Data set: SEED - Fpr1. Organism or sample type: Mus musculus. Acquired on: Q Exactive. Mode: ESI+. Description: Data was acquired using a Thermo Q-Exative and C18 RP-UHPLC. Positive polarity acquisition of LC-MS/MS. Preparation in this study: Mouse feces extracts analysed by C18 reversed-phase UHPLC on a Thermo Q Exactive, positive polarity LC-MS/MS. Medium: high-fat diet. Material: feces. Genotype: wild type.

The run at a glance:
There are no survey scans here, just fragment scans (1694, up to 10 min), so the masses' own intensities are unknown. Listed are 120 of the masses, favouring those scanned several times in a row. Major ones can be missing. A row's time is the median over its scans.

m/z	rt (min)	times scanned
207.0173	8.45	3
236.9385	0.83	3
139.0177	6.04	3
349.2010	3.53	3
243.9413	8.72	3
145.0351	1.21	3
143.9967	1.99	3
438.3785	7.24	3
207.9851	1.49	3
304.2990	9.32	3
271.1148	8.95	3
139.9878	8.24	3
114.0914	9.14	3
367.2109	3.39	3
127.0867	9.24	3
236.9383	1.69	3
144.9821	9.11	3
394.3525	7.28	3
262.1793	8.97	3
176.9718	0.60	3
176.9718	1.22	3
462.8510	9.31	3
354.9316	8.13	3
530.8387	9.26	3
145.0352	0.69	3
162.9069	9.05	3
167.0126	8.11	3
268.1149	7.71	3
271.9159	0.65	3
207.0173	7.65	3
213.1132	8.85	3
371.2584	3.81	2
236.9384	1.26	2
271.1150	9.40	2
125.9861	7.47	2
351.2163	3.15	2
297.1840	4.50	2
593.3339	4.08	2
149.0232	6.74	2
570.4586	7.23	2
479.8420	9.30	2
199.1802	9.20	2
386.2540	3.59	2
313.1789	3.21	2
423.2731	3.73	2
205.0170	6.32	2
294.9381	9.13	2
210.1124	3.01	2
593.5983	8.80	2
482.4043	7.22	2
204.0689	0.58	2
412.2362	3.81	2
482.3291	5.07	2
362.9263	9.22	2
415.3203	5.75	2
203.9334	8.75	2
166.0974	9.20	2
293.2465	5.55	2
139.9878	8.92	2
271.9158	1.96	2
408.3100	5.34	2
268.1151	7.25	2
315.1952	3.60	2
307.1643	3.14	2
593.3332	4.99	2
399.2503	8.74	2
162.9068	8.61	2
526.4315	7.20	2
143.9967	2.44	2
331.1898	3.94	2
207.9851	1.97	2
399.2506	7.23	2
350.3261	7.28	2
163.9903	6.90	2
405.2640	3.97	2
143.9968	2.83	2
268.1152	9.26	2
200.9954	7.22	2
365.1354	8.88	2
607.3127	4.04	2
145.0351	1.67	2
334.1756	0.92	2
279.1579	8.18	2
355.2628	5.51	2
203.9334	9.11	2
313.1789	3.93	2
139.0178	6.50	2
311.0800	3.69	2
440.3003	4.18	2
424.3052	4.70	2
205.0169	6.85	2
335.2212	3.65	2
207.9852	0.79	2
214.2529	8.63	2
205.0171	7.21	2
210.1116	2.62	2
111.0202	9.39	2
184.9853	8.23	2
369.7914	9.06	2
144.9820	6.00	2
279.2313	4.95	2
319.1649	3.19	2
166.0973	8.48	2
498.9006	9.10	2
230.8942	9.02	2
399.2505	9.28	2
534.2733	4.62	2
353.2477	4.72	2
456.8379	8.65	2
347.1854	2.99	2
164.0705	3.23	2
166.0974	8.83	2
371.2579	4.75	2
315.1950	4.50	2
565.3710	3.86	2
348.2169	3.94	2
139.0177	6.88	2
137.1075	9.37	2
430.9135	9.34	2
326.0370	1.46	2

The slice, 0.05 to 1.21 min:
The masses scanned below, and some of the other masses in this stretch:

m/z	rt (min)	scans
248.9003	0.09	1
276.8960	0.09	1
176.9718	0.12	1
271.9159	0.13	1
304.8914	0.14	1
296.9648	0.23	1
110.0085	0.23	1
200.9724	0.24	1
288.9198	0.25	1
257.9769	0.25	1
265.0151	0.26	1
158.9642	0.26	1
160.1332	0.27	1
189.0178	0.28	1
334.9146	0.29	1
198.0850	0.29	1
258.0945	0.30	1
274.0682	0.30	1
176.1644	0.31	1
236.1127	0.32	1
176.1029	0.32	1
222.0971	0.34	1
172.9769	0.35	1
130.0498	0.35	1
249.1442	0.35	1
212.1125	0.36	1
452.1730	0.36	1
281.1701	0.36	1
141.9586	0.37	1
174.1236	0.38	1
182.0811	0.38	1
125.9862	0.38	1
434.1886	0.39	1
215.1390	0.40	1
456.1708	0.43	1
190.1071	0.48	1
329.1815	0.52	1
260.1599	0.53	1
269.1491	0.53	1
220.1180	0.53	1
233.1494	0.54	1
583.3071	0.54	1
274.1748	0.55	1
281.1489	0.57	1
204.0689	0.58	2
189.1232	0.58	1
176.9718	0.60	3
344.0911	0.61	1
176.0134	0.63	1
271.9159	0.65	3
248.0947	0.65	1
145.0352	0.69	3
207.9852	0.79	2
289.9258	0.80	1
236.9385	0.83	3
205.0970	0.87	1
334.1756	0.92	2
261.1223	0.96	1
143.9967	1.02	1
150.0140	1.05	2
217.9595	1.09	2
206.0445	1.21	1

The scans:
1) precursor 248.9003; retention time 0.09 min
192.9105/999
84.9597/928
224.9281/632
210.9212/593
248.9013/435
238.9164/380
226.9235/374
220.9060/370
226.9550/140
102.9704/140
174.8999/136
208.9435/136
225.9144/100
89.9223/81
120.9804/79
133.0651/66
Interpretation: Reads as inorganic or metal-containing ion.

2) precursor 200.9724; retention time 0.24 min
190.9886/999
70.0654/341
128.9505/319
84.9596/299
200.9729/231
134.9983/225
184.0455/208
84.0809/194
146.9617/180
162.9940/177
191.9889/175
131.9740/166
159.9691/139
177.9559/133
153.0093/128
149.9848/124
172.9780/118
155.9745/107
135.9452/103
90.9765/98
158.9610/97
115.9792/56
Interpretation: Likely iron adduct ion: FeC5H7NO4+. A better scan would help confirm this.

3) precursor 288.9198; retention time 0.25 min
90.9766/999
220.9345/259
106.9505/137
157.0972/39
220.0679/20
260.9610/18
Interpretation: Reads as inorganic or metal-containing ion.

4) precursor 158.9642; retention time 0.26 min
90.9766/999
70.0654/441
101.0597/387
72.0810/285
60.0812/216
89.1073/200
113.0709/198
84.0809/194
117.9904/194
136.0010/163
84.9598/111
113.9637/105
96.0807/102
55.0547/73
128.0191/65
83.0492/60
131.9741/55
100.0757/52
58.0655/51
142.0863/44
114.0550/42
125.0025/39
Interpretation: Reads as salt cluster ion. A better scan would help confirm this.

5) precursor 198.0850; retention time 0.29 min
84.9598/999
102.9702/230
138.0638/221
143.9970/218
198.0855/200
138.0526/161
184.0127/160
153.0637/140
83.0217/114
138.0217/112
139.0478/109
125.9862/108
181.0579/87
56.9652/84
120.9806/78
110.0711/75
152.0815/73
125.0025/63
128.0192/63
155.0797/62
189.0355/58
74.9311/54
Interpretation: Best ion formula, uncertain: C6H13N3NaO3+. A better scan would help confirm this. Much of the strong signal is not assigned to this ion.

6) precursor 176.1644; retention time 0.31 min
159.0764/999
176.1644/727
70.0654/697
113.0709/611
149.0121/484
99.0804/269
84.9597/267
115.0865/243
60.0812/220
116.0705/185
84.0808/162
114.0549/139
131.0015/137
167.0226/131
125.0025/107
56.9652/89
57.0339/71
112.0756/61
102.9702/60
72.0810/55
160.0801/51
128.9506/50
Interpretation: Best ion formula, uncertain: C9H22NO2+. Much of the strong signal is not assigned to this ion.

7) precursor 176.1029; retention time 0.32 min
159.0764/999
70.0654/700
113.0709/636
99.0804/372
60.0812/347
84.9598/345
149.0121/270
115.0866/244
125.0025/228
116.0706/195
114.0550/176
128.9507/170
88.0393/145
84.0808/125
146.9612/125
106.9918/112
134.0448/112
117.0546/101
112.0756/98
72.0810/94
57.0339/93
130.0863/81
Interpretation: Likely Citrulline, NC(=O)NCCCC(N)C(=O)O (C6H13N3O3, [M+H]+). Class: Carboxylic acids and derivatives.
Peaks:
- 57.0339: C3H5O+
- 60.0812: C3H10N+
- 70.0654: C4H8N+
- 72.0810: C4H10N+
- 84.0808: C5H10N+
- 88.0393: C3H6NO2+
- 113.0709: C5H9N2O+
- 114.0550: C5H8NO2+
- 115.0866: C5H11N2O+
- 116.0706: C5H10NO2+ (piece *CCCC(N)C(=O)O)
- 117.0546: C5H9O3+
- 159.0764: C6H11N2O3+
Chance of each structure for C6H13N3O3 [M+H]+:
- Citrulline, NC(=O)NCCCC(N)C(=O)O 80%
- not listed 20%

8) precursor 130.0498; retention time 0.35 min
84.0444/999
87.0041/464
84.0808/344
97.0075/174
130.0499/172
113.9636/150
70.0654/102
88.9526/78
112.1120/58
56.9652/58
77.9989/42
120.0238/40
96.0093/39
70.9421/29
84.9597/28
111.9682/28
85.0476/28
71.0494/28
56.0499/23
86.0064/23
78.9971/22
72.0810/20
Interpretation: Ion C5H8NO3+, likely [M+H]+ of C5H7NO3; structure open.

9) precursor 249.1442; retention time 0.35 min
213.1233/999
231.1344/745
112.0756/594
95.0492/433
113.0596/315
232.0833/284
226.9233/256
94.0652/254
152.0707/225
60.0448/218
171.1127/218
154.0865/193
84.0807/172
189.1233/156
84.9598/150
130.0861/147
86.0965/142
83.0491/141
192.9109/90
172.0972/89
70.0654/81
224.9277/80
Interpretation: Ion C10H21N2O5+, likely [M+H]+ of C10H20N2O5; structure open.
Peaks:
- 60.0448: C2H6NO+
- 70.0654: C4H8N+
- 83.0491: C5H7O+
- 84.0807: C5H10N+
- 86.0965: C5H12N+
- 94.0652: C6H8N+
- 95.0492: C6H7O+
- 112.0756: C6H10NO+
- 113.0596: C6H9O2+
- 130.0861: C6H12NO2+
- 152.0707: C8H10NO2+
- 154.0865: C8H12NO2+
- 171.1127: C8H15N2O2+
- 172.0972: C8H14NO3+
- 189.1233: C8H17N2O3+
- 213.1233: C10H17N2O3+
- 231.1344: C10H19N2O4+

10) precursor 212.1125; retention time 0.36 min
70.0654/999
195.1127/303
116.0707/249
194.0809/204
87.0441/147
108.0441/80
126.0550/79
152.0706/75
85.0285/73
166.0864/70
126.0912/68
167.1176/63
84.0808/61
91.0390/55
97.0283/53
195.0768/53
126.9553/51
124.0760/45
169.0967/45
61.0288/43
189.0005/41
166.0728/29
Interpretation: The ion is C7H18NO6+.
Peaks:
- 61.0288: C2H5O2+
- 85.0285: C4H5O2+
- 87.0441: C4H7O2+
- 91.0390: C3H7O3+
- 97.0283: C5H5O2+

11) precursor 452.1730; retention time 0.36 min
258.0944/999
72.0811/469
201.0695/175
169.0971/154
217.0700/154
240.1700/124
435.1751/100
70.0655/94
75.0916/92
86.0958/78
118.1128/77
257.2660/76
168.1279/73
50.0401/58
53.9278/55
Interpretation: Fragments with one fitting formula: 169.0971 C8H13N2O2+, 75.0916 C3H11N2+, 72.0811 C4H10N+, 70.0655 C4H8N+.

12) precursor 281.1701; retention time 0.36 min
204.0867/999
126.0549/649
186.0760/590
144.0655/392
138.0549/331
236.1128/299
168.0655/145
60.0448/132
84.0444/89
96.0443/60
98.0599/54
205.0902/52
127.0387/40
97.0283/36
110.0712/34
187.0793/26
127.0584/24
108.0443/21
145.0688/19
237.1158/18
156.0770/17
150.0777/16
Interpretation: Ion C11H25N2O6+, likely [M+NH4]+ of C11H21NO6; structure open. Class: Organooxygen compounds.
Peaks:
- 60.0448: C2H6NO+
- 84.0444: C4H6NO+
- 96.0443: C5H6NO+
- 98.0599: C5H8NO+
- 126.0549: C6H8NO2+
- 138.0549: C7H8NO2+
- 144.0655: C6H10NO3+
- 168.0655: C8H10NO3+
- 186.0760: C8H12NO4+
- 204.0867: C8H14NO5+
- 236.1128: C9H18NO6+
Chance of each structure for C11H21NO6 [M+NH4]+:
- CC(=O)NC1C(OC(C)C)OC(CO)C(O)C1O 41%
- CCCOC1OC(CO)C(O)C(O)C1NC(C)=O 26%
- not listed 33%

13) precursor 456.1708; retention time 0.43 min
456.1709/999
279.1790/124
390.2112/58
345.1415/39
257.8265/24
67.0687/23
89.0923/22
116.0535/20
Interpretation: Ion C17H31N5NaO4S2+, likely [M+Na]+ of C17H31N5O4S2; structure open. This ion alone may not settle the call.
Peaks:
- 116.0535: C5H10NS+
- 279.1790: C12H24N4NaO2+
- 345.1415: C14H25N4O2S2+
- 390.2112: C17H29N5NaO4+
- 456.1709: precursor

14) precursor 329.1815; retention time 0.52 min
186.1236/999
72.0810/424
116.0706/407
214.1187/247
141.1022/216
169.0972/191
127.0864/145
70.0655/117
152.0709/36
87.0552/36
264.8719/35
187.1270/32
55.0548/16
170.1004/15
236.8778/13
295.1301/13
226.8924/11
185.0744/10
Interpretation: Tentatively Asn-Val-Pro, CC(C)C(NC(=O)C(N)CC(N)=O)C(=O)N1CCCC1C(=O)O or a related isomer (C14H24N4O5, [M+H]+). Class: Carboxylic acids and derivatives.
Peaks:
- 70.0655: C4H8N+
- 72.0810: C4H10N+
- 116.0706: C5H10NO2+
- 127.0864: C6H11N2O+
- 141.1022: C7H13N2O+
- 169.0972: C8H13N2O2+
- 186.1236: C8H16N3O2+
- 214.1187: C9H16N3O3+

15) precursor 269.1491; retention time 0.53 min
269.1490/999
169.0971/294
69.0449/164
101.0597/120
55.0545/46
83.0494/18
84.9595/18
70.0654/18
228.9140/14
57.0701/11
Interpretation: Best ion formula, uncertain: C13H21N2O4+. A better scan would help confirm this.
Peaks:
- 55.0545: C4H7+
- 69.0449: C3H5N2+
- 70.0654: C4H8N+
- 83.0494: C5H7O+
- 101.0597: C5H9O2+
- 169.0971: C8H13N2O2+
- 269.1490: precursor

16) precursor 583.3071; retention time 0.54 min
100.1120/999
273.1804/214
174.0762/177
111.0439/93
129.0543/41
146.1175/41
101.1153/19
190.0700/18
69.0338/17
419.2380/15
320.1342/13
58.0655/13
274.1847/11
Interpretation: Tentative formulas, best first: C25H47N2O13+, score 0.57. Under C25H47N2O13+: assigned product ions: 273.1804 C13H25N2O4+, 174.0762 C7H12NO4+, 146.1175 C7H16NO2+, 129.0543 C6H9O3+, 111.0439 C6H7O2+, 100.1120 C6H14N+.

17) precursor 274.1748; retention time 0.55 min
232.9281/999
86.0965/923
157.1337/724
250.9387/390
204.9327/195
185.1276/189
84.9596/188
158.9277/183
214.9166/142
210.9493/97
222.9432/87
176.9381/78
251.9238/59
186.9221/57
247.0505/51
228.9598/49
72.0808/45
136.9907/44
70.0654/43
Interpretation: Fragments with one fitting formula: 157.1337 C8H17N2O+, 86.0965 C5H12N+. Possible markers: 86.0965 (leucine or isoleucine immonium).

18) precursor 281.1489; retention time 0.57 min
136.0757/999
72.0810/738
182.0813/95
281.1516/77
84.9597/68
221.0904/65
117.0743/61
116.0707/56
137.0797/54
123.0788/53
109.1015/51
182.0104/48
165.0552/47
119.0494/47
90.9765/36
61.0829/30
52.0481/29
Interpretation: Tentatively Val-Tyr, CC(C)C(N)C(=O)NC(Cc1ccc(O)cc1)C(=O)O or a related isomer (C14H20N2O4, [M+H]+).
Peaks:
- 72.0810: C4H10N+
- 109.1015: C8H13+
- 116.0707: C5H10NO2+
- 119.0494: C8H7O+
- 136.0757: C8H10NO+
- 165.0552: C9H9O3+
- 182.0813: C9H12NO3+
- 281.1516: precursor
Chance of each structure for C14H20N2O4 [M+H]+:
- Val-Tyr, CC(C)C(N)C(=O)NC(Cc1ccc(O)cc1)C(=O)O 22%
- Tyrosyl-Valine, CC(C)C(NC(=O)C(N)Cc1ccc(O)cc1)C(=O)O 5%
- not listed 73%

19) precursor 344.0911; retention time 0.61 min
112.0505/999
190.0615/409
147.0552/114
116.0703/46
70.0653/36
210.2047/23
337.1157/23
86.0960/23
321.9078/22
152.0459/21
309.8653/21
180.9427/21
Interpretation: Tentative formulas, best first: C13H18N3O6S+, score 0.79. If right, neutral C13H17N3O6S, [M+H]+. Under C13H18N3O6S+: assigned product ions: 190.0615 C9H8N3O2+, 147.0552 C8H7N2O+, 116.0703 C5H10NO2+, 112.0505 C4H6N3O+.

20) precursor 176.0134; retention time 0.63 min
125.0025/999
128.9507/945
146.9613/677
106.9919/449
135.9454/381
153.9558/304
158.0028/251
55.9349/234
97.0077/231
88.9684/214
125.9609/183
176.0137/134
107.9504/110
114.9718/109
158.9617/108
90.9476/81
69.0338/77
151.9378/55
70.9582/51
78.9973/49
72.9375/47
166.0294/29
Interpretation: Mass differences fit H2O to 158.0028, C5H8 to 107.9504.

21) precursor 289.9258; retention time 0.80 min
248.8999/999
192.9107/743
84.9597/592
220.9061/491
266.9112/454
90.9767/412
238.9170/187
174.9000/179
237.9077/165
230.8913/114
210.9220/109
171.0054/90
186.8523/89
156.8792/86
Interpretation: Reads as inorganic or metal-containing ion.

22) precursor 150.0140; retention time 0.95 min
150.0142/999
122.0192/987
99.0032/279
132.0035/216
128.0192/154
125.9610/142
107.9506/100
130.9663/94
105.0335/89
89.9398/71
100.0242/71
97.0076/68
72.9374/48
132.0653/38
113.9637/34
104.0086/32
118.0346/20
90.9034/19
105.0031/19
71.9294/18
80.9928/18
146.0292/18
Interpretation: Mass differences fit H2O to 132.0035, CO to 122.0192.

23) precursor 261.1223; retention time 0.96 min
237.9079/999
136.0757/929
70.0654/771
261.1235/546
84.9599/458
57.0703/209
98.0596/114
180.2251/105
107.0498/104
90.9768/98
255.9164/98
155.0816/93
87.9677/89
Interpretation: cyclo(tyrosyl-prolyl), O=C1NC(Cc2ccc(O)cc2)C(=O)N2CCCC12 or a close isomer (C14H16N2O3, [M+H]+). Class: Carboxylic acids and derivatives.
Peaks:
- 57.0703: C4H9+
- 70.0654: C4H8N+
- 98.0596: C5H8NO+
- 107.0498: C7H7O+
- 136.0757: C8H10NO+
- 155.0816: C7H11N2O2+
- 261.1235: precursor

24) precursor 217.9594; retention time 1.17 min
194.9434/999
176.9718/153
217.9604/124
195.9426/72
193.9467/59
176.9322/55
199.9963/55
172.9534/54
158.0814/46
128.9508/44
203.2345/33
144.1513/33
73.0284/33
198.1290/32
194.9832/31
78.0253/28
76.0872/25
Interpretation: Reads as inorganic or metal-containing ion.

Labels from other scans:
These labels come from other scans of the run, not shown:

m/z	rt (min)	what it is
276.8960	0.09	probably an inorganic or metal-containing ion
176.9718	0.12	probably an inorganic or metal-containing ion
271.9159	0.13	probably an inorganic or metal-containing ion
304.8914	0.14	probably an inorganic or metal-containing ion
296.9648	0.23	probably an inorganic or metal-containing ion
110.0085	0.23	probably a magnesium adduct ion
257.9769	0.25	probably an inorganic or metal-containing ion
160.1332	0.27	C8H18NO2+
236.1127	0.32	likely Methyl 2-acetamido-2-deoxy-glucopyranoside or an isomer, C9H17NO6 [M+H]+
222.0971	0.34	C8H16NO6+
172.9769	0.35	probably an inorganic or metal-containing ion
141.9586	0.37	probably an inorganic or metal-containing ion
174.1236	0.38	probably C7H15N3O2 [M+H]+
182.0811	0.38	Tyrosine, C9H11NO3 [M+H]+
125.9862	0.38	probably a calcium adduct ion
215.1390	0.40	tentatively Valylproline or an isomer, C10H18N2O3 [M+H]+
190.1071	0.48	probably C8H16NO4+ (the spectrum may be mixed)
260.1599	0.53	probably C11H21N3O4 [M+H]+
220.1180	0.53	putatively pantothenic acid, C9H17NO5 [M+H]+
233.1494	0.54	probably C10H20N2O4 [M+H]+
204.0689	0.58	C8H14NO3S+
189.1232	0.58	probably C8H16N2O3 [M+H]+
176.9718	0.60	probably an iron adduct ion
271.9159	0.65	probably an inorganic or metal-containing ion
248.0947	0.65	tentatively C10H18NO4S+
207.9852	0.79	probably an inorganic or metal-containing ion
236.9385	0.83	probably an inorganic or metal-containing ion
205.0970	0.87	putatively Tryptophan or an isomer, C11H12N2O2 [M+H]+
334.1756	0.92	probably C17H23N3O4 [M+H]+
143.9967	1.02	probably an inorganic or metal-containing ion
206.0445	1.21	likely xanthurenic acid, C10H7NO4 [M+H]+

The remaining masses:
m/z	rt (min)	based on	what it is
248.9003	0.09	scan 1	probably an inorganic or metal-containing ion
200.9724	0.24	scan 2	probably an iron adduct ion
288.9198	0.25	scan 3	probably an inorganic or metal-containing ion
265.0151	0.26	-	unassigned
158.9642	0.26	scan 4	probably a salt cluster ion
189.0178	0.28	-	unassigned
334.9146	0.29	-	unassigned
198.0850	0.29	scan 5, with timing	probably [M+Na]+ of the molecule that gives 176.1029 (likely Citrulline)
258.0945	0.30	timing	probably [M+Na]+ of the molecule that gives 236.1127 (likely Methyl 2-acetamido-2-deoxy-glucopyranoside or an isomer)
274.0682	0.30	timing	probably [M+K]+ of the molecule that gives 236.1127 (likely Methyl 2-acetamido-2-deoxy-glucopyranoside or an isomer)
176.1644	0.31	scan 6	tentatively C9H22NO2+ (the spectrum may be mixed)
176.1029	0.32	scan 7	likely Citrulline, C6H13N3O3 [M+H]+
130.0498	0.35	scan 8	probably C5H7NO3 [M+H]+
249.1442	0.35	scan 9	probably C10H20N2O5 [M+H]+
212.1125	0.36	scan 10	C7H18NO6+
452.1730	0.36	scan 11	unassigned
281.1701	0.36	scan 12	probably C11H21NO6 [M+NH4]+
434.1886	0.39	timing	probably [M+H]+ of the molecule that gives 456.1708 (C17H31N5O4S2)
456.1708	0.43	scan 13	probably C17H31N5O4S2 [M+Na]+
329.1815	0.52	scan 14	tentatively Asn-Val-Pro or an isomer, C14H24N4O5 [M+H]+
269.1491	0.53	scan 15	tentatively C13H21N2O4+
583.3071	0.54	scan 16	unassigned
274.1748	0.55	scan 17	unassigned
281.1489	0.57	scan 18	tentatively Val-Tyr or an isomer, C14H20N2O4 [M+H]+
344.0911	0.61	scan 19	unassigned
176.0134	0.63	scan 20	unassigned
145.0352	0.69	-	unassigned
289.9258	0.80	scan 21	probably an inorganic or metal-containing ion
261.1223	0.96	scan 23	cyclo(tyrosyl-prolyl) or an isomer, C14H16N2O3 [M+H]+
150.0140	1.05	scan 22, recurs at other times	unassigned (perhaps background, or a peak's tail)
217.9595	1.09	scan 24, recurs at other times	probably an inorganic or metal-containing ion (perhaps background, or a peak's tail)

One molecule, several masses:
- At 0.32 min, 3 masses probably come from one molecule, likely Methyl 2-acetamido-2-deoxy-glucopyranoside or an isomer (C9H17NO6): 236.1127 [M+H]+, 258.0945 [M+Na]+ and 274.0682 [M+K]+.
- At 0.32 min, 2 masses probably come from one molecule, likely Citrulline (C6H13N3O3): 176.1029 [M+H]+ and 198.0850 [M+Na]+.
- At 0.43 min, 2 masses probably come from one molecule, C17H31N5O4S2: 456.1708 [M+Na]+ and 434.1886 [M+H]+.